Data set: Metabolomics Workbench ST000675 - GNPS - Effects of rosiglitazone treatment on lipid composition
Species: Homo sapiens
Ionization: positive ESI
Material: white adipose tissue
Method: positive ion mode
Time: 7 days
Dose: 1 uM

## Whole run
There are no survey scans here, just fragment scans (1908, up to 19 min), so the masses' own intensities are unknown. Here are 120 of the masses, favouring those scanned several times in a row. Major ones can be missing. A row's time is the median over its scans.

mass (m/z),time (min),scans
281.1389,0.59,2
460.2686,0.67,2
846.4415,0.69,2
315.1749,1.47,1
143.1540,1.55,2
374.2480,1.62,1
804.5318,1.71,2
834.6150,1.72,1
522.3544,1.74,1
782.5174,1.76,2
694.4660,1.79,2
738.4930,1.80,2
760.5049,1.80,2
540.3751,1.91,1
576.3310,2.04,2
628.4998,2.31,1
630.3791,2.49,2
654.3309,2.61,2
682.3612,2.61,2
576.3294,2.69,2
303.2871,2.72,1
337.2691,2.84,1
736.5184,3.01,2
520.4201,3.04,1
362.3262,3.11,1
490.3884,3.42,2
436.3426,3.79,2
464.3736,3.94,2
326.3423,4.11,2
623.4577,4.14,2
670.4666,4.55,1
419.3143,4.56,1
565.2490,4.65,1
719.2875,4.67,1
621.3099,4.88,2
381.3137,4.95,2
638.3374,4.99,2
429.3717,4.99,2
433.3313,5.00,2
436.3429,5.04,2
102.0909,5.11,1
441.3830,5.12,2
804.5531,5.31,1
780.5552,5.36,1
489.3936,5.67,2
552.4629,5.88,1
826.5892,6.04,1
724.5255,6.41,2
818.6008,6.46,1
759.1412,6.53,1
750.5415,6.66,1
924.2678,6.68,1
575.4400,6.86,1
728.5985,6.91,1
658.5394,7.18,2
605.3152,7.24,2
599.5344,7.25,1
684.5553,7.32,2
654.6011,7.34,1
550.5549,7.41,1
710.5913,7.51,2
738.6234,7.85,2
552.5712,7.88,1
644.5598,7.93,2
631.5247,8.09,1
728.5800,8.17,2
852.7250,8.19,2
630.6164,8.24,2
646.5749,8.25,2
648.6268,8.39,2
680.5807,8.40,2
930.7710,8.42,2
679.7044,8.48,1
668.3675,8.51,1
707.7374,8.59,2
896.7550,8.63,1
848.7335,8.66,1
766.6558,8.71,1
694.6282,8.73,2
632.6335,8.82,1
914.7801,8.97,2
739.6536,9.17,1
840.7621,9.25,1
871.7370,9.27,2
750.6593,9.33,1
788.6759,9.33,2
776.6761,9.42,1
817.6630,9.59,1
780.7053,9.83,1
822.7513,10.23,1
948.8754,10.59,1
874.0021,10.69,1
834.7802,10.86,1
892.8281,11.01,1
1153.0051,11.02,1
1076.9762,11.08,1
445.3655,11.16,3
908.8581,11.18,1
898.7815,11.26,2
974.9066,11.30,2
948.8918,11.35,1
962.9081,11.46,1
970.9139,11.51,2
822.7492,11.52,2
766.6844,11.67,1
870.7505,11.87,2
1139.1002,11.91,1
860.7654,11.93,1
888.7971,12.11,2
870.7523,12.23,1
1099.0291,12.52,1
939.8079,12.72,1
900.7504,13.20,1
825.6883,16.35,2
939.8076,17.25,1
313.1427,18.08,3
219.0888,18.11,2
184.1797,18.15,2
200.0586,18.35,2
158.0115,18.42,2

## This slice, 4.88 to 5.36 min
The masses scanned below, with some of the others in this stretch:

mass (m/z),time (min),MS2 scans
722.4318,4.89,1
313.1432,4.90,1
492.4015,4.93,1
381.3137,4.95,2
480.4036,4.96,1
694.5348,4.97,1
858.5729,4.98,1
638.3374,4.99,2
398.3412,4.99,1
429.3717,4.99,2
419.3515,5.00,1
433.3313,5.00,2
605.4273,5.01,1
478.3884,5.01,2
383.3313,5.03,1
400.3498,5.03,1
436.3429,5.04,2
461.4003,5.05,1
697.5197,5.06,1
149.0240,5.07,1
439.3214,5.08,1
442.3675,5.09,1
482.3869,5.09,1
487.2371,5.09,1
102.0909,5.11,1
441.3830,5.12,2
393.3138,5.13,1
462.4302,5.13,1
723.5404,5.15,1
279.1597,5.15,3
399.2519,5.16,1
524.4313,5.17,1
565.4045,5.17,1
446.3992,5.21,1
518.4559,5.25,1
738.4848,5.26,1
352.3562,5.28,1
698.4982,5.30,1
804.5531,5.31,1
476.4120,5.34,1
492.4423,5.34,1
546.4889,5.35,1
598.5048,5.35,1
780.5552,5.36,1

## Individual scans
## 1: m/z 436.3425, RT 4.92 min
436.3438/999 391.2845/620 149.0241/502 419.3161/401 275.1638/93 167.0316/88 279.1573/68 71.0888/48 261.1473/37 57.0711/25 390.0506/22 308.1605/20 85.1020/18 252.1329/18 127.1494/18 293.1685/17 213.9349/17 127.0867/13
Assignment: Likely Diisononyl phthalate, CC(C)CCCCCCOC(=O)c1ccccc1C(=O)OCCCCCCC(C)C or a close isomer (C26H42O4, [M+NH4]+). Likely class: Benzene and substituted derivatives.
Peak assignments:
57.0711: C4H9+
149.0241: C8H5O3+
279.1573: C16H23O4+ (loss of C10H23N)
391.2845: C24H39O4+ (loss of C2H7N)
419.3161: C26H43O4+ (loss of NH3)
436.3438: precursor

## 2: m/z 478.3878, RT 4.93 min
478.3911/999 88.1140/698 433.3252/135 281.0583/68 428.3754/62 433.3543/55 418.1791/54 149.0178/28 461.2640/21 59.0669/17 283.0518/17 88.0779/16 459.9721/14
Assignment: Composition C29H52NO4+; not identified further. A better scan would help confirm this.

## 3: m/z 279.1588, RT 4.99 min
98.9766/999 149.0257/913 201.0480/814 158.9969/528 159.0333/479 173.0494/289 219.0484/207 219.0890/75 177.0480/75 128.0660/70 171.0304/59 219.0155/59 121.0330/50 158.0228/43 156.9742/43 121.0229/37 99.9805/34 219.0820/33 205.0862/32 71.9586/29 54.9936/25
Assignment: Likely calcium adduct ion: CaC10H27N2O4+.

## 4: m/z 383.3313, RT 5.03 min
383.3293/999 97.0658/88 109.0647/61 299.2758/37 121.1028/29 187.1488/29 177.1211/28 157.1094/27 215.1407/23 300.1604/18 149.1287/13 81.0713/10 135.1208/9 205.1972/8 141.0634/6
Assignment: Formula candidates: C27H43O+ 0.64. If C27H43O+: assigned ions: 299.2758 C22H35+, 205.1972 C15H25+, 187.1488 C14H19+, 121.1028 C9H13+, 109.0647 C7H9O+, 97.0658 C6H9O+, 81.0713 C6H9+.

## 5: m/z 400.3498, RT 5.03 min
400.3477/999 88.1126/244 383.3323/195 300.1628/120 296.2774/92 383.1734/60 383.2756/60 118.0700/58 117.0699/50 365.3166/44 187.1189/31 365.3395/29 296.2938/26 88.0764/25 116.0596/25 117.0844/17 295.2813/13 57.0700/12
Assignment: Precursor loses H2O + NH3 to 365.3166. By mass alone: 88.1126 C5H14N+, 88.0764 C4H10NO+.

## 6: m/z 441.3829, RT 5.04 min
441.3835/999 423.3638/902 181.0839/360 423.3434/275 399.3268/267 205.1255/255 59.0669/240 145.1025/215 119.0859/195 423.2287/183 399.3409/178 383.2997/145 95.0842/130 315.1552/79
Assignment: Precursor loses C3H6 to 399.3409. By mass alone: 145.1025 C11H13+, 119.0859 C9H11+.

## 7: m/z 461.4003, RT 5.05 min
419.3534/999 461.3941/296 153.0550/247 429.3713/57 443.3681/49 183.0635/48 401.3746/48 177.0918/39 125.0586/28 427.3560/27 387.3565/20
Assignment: [M+H]+ of C30H52O3; a weak lead is 2-methoxy-6-tricosylcyclohexa-2,5-diene-1,4-dione, CCCCCCCCCCCCCCCCCCCCCCCC1=CC(=O)C=C(OC)C1=O or something close to it.
Peak assignments:
153.0550: C8H9O3+
419.3534: C27H47O3+ (loss of C3H6)
429.3713: C29H49O2+ (loss of CH4O)

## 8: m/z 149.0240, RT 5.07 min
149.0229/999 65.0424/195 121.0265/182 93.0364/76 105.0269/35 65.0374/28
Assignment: Best ion formula, uncertain: C8H5O3+. Possibly formed in the source.

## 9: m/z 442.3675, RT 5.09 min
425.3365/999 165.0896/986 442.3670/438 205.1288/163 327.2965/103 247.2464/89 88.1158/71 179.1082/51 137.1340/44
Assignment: Best ion formula, uncertain: C29H48NO2+. This ion alone may not settle the call.

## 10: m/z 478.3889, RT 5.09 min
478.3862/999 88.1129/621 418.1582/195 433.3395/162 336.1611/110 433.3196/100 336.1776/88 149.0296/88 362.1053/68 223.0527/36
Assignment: Best ion formula, uncertain: C29H52NO4+.

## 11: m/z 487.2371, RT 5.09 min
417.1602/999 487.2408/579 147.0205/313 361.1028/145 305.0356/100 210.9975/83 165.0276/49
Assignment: C24H41O6P2+; most likely C24H40O6P2 as [M+H]+. No structure assigned.
Chance of each structure for C24H40O6P2 [M+H]+:
CC(C)(C)COP1OCC2(CO1)COP(Oc1ccc(C(C)(C)C)cc1C(C)(C)C)OC2 (in silico) (0.20)
something else (0.80)
Peak assignments:
147.0205: C5H8O3P+
305.0356: C11H15O6P2+ (loss of C13H26)
417.1602: C19H31O6P2+ (loss of C5H10)
487.2408: precursor

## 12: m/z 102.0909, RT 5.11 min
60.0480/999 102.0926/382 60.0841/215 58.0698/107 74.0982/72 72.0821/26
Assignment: Best ion formula, uncertain: C5H12NO+.

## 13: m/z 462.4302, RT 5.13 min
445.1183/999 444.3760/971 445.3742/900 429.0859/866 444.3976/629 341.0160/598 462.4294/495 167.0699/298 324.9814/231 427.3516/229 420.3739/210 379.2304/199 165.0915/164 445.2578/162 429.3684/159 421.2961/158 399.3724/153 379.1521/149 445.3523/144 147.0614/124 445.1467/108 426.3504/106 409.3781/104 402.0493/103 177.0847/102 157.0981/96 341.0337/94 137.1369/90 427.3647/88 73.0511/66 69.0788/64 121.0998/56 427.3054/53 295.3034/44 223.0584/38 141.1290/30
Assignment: Best ion formula, uncertain: C30H56NO2+. The call may need more than this one scan.

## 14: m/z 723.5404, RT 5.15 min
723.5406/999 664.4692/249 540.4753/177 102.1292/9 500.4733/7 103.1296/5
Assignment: Probably SM 34:2;O2, C39H77N2O6P, as [M+Na]+.
Peak assignments:
664.4692: C36H68NNaO6P+ (loss of C3H9N)
723.5406: precursor

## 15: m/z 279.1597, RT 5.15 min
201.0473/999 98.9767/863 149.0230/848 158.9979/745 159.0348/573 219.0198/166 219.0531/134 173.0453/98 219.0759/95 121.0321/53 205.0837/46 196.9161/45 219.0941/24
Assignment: Likely calcium adduct ion: CaC13H28O2Na+.

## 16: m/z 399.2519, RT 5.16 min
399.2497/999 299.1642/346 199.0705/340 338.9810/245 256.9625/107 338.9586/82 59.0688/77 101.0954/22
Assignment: Best ion formula, uncertain: C18H40O7P+. A better scan would help confirm this.

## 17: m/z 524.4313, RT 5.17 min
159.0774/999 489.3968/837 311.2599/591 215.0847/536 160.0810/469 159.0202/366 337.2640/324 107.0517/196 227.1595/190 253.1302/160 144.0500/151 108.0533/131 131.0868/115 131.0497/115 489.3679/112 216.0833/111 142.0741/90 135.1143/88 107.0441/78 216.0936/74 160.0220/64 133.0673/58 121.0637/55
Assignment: Precursor loses H2O + NH3 to 489.3968. By mass alone: 131.0868 C10H11+.

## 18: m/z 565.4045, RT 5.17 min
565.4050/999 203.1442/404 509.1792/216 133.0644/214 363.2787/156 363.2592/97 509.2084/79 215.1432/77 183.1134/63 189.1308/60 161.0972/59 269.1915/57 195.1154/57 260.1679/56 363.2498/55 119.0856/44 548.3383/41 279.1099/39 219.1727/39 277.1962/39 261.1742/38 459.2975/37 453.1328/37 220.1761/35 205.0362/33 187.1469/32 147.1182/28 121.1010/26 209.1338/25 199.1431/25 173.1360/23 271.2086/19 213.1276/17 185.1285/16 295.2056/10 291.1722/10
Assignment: Best ion formula, uncertain: C40H53O2+.

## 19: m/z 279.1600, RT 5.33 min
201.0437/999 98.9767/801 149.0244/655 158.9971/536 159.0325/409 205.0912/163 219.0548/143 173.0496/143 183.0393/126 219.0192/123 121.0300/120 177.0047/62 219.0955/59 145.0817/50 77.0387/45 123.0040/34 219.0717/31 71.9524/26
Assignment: Likely calcium adduct ion: CaC13H28O2Na+.

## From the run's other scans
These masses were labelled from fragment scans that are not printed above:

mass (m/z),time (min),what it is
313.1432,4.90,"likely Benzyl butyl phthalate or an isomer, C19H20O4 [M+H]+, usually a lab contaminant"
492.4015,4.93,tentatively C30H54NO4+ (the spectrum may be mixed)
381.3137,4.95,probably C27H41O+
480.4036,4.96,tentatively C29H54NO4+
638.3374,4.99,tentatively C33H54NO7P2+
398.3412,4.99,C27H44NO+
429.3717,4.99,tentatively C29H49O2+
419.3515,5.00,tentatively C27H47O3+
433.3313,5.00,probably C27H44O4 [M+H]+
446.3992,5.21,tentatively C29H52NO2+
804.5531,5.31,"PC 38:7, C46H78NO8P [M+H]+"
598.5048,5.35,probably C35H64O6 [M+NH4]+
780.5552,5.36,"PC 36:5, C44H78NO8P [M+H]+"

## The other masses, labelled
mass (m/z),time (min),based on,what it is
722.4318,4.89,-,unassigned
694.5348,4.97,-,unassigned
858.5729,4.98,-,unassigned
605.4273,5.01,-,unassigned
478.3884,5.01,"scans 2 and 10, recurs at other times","probably C29H52NO4+ (perhaps background, or a peak's tail)"
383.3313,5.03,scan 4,unassigned
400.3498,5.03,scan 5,unassigned
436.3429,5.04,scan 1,"likely Diisononyl phthalate or an isomer, C26H42O4 [M+NH4]+, usually a lab contaminant"
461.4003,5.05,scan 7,"tentatively 2-methoxy-6-tricosylcyclohexa-2,5-diene-1,4-dione or an isomer, C30H52O3 [M+H]+"
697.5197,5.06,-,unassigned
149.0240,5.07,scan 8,tentatively C8H5O3+
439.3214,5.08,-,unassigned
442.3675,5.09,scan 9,tentatively C29H48NO2+
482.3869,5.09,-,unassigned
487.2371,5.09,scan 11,probably C24H40O6P2 [M+H]+
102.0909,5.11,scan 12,tentatively C5H12NO+
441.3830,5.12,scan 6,unassigned
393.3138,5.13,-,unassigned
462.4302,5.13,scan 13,tentatively C30H56NO2+
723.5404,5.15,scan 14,"likely SM 34:2;O2, C39H77N2O6P [M+Na]+"
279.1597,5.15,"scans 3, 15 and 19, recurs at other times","probably a calcium adduct ion (perhaps background, or a peak's tail)"
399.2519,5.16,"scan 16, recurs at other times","tentatively C18H40O7P+ (perhaps background, or a peak's tail)"
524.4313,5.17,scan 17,unassigned
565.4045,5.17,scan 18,tentatively C40H53O2+
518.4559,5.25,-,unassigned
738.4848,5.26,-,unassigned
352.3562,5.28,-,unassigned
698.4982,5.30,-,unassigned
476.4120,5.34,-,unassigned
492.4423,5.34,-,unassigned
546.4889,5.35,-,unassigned